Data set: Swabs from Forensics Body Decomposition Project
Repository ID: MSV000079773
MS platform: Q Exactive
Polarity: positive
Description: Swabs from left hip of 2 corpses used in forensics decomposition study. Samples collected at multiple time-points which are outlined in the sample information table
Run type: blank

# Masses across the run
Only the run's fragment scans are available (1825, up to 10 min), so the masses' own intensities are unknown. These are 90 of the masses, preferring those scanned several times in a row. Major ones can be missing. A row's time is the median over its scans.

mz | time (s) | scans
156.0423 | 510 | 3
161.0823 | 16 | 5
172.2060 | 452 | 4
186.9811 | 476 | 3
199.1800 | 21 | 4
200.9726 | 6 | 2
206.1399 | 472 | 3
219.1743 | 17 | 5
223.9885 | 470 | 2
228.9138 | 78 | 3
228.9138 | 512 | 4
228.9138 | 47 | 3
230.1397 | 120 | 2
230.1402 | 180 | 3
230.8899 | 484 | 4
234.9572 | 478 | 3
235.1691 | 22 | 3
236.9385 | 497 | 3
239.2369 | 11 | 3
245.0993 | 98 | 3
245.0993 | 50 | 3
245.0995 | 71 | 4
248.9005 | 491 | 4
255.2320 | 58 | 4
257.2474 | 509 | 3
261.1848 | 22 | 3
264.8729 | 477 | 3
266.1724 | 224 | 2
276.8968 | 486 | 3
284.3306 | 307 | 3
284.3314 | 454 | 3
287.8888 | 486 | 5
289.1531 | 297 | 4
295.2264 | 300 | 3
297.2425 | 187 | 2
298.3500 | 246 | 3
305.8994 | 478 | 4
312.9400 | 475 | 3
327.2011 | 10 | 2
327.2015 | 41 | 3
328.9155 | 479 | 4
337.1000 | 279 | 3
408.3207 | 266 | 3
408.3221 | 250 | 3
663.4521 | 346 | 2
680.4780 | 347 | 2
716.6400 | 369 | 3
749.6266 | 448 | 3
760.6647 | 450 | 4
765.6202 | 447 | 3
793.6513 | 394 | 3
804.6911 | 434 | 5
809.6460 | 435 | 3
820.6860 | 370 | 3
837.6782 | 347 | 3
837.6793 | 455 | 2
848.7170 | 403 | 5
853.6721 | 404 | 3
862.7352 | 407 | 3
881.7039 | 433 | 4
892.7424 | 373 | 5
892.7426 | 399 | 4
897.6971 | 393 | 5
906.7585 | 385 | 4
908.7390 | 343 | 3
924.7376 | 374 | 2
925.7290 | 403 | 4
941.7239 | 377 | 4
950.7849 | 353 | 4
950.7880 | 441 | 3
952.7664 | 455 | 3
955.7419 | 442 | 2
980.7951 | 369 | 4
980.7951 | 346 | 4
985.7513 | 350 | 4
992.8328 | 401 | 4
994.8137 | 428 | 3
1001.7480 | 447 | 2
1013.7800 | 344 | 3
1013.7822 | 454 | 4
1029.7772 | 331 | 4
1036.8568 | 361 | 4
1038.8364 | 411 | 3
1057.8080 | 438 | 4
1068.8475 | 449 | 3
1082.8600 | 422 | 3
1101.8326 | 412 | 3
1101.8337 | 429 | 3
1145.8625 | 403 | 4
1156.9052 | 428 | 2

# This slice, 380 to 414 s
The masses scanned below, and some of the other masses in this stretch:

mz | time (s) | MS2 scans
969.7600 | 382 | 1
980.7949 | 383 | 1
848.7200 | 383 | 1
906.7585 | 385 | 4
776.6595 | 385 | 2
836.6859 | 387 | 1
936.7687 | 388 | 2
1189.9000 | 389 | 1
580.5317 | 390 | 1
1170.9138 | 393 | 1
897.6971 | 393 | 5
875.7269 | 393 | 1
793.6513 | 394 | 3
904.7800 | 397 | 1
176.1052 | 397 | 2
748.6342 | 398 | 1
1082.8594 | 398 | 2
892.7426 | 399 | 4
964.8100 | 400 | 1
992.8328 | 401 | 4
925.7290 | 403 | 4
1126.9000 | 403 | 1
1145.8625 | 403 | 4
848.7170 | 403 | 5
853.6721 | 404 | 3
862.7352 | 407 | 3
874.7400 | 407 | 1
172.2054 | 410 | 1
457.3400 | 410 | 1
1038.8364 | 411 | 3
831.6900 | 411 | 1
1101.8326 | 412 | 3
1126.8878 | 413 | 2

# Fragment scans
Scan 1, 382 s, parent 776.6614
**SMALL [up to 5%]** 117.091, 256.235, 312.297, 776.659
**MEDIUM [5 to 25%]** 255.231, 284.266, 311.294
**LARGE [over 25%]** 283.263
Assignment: Tentative composition C44H90NO9+.
Ranked candidates for C44H86O9 [M+NH4]+:
CCCCCCCCCCCCCCCC(=O)OCCOCCOCCOCCOCCOCCOC(=O)CCCCCCCCCCCCCCC 45%
other 55%
Annotated peaks:
255.231 C16H31O2+
283.263 C18H35O2+
311.294 C20H39O2+
776.659 precursor

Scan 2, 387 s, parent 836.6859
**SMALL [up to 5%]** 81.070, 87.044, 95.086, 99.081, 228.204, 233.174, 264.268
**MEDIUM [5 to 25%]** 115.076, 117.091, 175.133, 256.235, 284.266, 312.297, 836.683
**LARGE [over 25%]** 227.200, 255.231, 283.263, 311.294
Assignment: [M+NH4]+ of C46H90O11; a weak lead is CCCCCCCCCCCCCCCCCC(=O)OCCOCCOCCOCCOCCOCCOCCOCCOC(=O)CCCCCCCCCCC or something close to it.
Annotated peaks:
115.076 C6H11O2+
117.091 C6H13O2+
175.133 C9H19O3+
227.200 C14H27O2+
233.174 C12H25O4+
255.231 C16H31O2+
283.263 C18H35O2+
311.294 C20H39O2+
836.683 precursor

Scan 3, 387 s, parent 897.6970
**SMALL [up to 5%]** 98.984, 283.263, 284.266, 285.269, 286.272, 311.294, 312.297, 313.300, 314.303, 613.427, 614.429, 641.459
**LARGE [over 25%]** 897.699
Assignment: The ion is C50H98NaO11+. Another ion of the same compound would help confirm this.

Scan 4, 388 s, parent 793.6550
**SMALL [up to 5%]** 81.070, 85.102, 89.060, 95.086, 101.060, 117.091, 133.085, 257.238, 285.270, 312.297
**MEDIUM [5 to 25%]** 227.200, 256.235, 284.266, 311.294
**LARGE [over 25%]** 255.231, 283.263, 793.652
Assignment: Tentative composition C48H89O8+.
Annotated peaks:
101.060 C5H9O2+
227.200 C14H27O2+
255.231 C16H31O2+
283.263 C18H35O2+
311.294 C20H39O2+
793.652 precursor

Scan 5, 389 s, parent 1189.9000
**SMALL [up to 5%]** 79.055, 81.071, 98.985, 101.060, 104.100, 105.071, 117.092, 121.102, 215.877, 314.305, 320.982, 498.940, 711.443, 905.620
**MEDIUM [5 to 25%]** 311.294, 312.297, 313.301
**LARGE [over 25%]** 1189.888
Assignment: Fragments with one fitting formula: 121.102 C9H13+, 105.071 C8H9+, 81.071 C6H9+, 79.055 C6H7+.

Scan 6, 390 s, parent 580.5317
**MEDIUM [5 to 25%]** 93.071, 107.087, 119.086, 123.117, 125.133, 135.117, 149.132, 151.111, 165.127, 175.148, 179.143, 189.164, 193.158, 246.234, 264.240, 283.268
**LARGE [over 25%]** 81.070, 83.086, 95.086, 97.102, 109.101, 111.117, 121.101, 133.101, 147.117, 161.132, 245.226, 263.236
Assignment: Likely formula C36H66O4 ([M+NH4]+, ion C36H70NO4+).
Ranked candidates for C36H66O4 [M+NH4]+:
Ricinoleic acid-C18:1, CCCCCCCCC=CCCCCCCCC(=O)OC(CC=CCCCCCCCC(=O)O)CCCCCC 8%
FAHFA 36:2, CCCCCCCCC=CCCCCCCCC(=O)OC(C=CCCCCCCCC)CCCCCCC(=O)O 4%
other 88%
Annotated peaks:
81.070 C6H9+
83.086 C6H11+
93.071 C7H9+
95.086 C7H11+
97.102 C7H13+
107.087 C8H11+
109.101 C8H13+
111.117 C8H15+
119.086 C9H11+
121.101 C9H13+
123.117 C9H15+
125.133 C9H17+
133.101 C10H13+
135.117 C10H15+
147.117 C11H15+
149.132 C11H17+
151.111 C10H15O+
161.132 C12H17+
165.127 C11H17O+
175.148 C13H19+
179.143 C12H19O+
189.164 C14H21+
193.158 C13H21O+
245.226 C18H29+
263.236 C18H31O+

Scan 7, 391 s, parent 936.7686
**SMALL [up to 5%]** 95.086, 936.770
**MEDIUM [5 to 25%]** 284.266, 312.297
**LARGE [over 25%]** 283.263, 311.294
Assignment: [M+NH4]+ of C52H102O12; probably CCCCCCCCCCCCCCCCCC(=O)OCCOCCOCCOCCOCCOCCOCCOCCOCCOC(=O)CCCCCCCCCCCCCCC or a near isomer. Class: Glycerolipids.
Annotated peaks:
283.263 C18H35O2+
311.294 C20H39O2+
936.770 precursor

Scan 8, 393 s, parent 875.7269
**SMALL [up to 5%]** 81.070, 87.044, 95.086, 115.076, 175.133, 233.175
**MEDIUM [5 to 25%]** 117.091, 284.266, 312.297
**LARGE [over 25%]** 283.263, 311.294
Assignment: [M+H]+ of C50H98O11; a weak lead is CCCCCCCCCCCCCCCCCC(=O)OCCOCCOCCOCCOCCOCCOCCOCCOC(=O)CCCCCCCCCCCCCCC or something close to it.
Annotated peaks:
115.076 C6H11O2+
117.091 C6H13O2+
283.263 C18H35O2+
311.294 C20H39O2+

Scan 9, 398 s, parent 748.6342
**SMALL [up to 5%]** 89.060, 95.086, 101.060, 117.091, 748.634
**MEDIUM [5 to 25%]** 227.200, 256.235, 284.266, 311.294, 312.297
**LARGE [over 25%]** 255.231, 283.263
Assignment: Ranked ion formulas (unconfirmed): C46H87NO4P+, score 0.10.

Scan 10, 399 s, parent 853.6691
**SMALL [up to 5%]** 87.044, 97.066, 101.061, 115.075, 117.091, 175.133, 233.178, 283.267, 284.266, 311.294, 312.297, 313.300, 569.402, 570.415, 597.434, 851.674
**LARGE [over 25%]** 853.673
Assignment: [M+Na]+ of C48H94O10; a weak lead is CCCCCCCCCCCCCCCCCC(=O)OCCOCCOCCOCCOCCOCCOCCOC(=O)CCCCCCCCCCCCCCC or something close to it. Class: Glycerolipids.
Annotated peaks:
87.044 C4H7O2+
97.066 C6H9O+
101.061 C5H9O2+
115.075 C6H11O2+
117.091 C6H13O2+
175.133 C9H19O3+
311.294 C20H39O2+
569.402 C30H58NaO8+
597.434 C32H62NaO8+
853.673 precursor

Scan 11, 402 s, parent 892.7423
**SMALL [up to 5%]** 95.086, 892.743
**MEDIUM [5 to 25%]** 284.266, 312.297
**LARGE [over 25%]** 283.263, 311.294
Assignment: [M+NH4]+ of C50H98O11; probably CCCCCCCCCCCCCCCCCC(=O)OCCOCCOCCOCCOCCOCCOCCOCCOC(=O)CCCCCCCCCCCCCCC or a near isomer. Class: Glycerolipids.
Annotated peaks:
283.263 C18H35O2+
311.294 C20H39O2+
892.743 precursor

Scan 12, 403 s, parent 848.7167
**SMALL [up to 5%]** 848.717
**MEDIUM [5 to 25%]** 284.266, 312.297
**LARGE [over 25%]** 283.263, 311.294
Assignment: Elutes with scan 10, and the two masses fit one molecule, C48H94O10, as [M+Na]+ there and [M+NH4]+ here. [M+NH4]+ of C48H94O10; probably CCCCCCCCCCCCCCCCCC(=O)OCCOCCOCCOCCOCCOCCOCCOC(=O)CCCCCCCCCCCCCCC or a near isomer. Class: Glycerolipids.
Annotated peaks:
283.263 C18H35O2+
311.294 C20H39O2+
848.717 precursor

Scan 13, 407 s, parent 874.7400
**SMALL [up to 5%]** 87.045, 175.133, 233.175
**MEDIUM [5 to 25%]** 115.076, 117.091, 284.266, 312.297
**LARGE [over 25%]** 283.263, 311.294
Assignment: Tentative composition C50H100NO10+. Another ion of the same compound would help confirm this.
Annotated peaks:
115.076 C6H11O2+
117.091 C6H13O2+
283.263 C18H35O2+
311.294 C20H39O2+

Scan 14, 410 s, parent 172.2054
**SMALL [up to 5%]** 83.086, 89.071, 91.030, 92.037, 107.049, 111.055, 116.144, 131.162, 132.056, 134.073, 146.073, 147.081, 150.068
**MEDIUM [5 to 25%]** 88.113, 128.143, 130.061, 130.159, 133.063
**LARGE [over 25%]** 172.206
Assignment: Neutral losses: C3H6 to 130.159, C4H8 to 116.144. Fragments with one fitting formula: 130.159 C8H20N+, 128.143 C8H18N+, 116.144 C7H18N+, 88.113 C5H14N+.

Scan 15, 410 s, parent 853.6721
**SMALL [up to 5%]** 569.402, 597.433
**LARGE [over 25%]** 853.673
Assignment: Appears at about the same time as scan 12, and together they fit one molecule, C48H94O10, as [M+NH4]+ there and [M+Na]+ here. [M+Na]+ of C48H94O10; a weak lead is CCCCCCCCCCCCCCCCCC(=O)OCCOCCOCCOCCOCCOCCOCCOC(=O)CCCCCCCCCCCCCCC or something close to it. Class: Glycerolipids. A better scan would help confirm this.
Annotated peaks:
569.402 C30H58NaO8+
597.433 C32H62NaO8+
853.673 precursor

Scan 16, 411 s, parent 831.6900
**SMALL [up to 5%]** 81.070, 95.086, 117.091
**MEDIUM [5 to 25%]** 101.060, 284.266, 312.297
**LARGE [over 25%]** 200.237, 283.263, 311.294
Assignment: Tentative composition C48H95O10+. Another ion of the same compound would help confirm this.
Annotated peaks:
101.060 C5H9O2+
117.091 C6H13O2+
283.263 C18H35O2+
311.294 C20H39O2+

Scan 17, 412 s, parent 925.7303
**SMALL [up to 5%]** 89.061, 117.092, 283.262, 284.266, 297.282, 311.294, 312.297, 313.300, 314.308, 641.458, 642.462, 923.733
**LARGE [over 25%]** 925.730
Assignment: Fragments with one fitting formula: 117.092 C6H13O2+, 89.061 C4H9O2+.

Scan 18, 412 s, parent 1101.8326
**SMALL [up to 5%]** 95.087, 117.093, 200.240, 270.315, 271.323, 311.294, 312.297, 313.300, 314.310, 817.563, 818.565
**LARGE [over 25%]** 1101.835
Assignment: Fragments with one fitting formula: 117.093 C6H13O2+, 95.087 C7H11+.

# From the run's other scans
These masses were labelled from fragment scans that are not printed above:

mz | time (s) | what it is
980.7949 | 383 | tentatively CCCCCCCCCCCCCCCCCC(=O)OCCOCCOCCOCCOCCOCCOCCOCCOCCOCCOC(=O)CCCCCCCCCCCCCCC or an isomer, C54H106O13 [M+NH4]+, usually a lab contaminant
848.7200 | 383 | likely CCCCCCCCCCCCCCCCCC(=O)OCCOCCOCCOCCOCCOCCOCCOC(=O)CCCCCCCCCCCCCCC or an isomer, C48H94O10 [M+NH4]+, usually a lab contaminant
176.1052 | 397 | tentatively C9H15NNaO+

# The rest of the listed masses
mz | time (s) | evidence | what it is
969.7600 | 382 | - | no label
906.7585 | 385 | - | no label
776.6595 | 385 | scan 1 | tentatively C44H90NO9+
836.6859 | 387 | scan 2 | tentatively CCCCCCCCCCCCCCCCCC(=O)OCCOCCOCCOCCOCCOCCOCCOCCOC(=O)CCCCCCCCCCC or an isomer, C46H90O11 [M+NH4]+, usually a lab contaminant
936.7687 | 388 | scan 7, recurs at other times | likely CCCCCCCCCCCCCCCCCC(=O)OCCOCCOCCOCCOCCOCCOCCOCCOCCOC(=O)CCCCCCCCCCCCCCC or an isomer, C52H102O12 [M+NH4]+, usually a lab contaminant (perhaps background, or a peak's tail)
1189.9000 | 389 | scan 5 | no label
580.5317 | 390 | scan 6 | probably C36H66O4 [M+NH4]+
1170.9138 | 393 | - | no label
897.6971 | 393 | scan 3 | probably C50H98NaO11+
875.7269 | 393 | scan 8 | tentatively CCCCCCCCCCCCCCCCCC(=O)OCCOCCOCCOCCOCCOCCOCCOCCOC(=O)CCCCCCCCCCCCCCC or an isomer, C50H98O11 [M+H]+, usually a lab contaminant
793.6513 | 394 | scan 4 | tentatively C48H89O8+
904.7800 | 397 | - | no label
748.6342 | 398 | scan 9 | no label
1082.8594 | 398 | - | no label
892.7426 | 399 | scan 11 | likely CCCCCCCCCCCCCCCCCC(=O)OCCOCCOCCOCCOCCOCCOCCOCCOC(=O)CCCCCCCCCCCCCCC or an isomer, C50H98O11 [M+NH4]+, usually a lab contaminant
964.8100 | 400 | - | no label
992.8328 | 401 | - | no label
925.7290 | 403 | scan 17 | no label
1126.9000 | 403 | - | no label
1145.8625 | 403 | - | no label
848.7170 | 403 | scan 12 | likely CCCCCCCCCCCCCCCCCC(=O)OCCOCCOCCOCCOCCOCCOCCOC(=O)CCCCCCCCCCCCCCC or an isomer, C48H94O10 [M+NH4]+, usually a lab contaminant
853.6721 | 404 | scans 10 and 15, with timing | probably [M+Na]+ of the molecule that gives 848.7170 (C48H94O10), usually a lab contaminant
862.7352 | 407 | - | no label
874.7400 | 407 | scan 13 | tentatively C50H100NO10+
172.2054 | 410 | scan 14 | no label
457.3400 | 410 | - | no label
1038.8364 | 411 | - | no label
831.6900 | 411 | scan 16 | tentatively C48H95O10+
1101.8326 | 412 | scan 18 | no label
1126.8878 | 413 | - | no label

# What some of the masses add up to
- At 403 s, 2 masses probably come from one molecule, likely CCCCCCCCCCCCCCCCCC(=O)OCCOCCOCCOCCOCCOCCOCCOC(=O)CCCCCCCCCCCCCCC or an isomer (C48H94O10), usually a lab contaminant: 848.7170 [M+NH4]+ and 853.6721 [M+Na]+.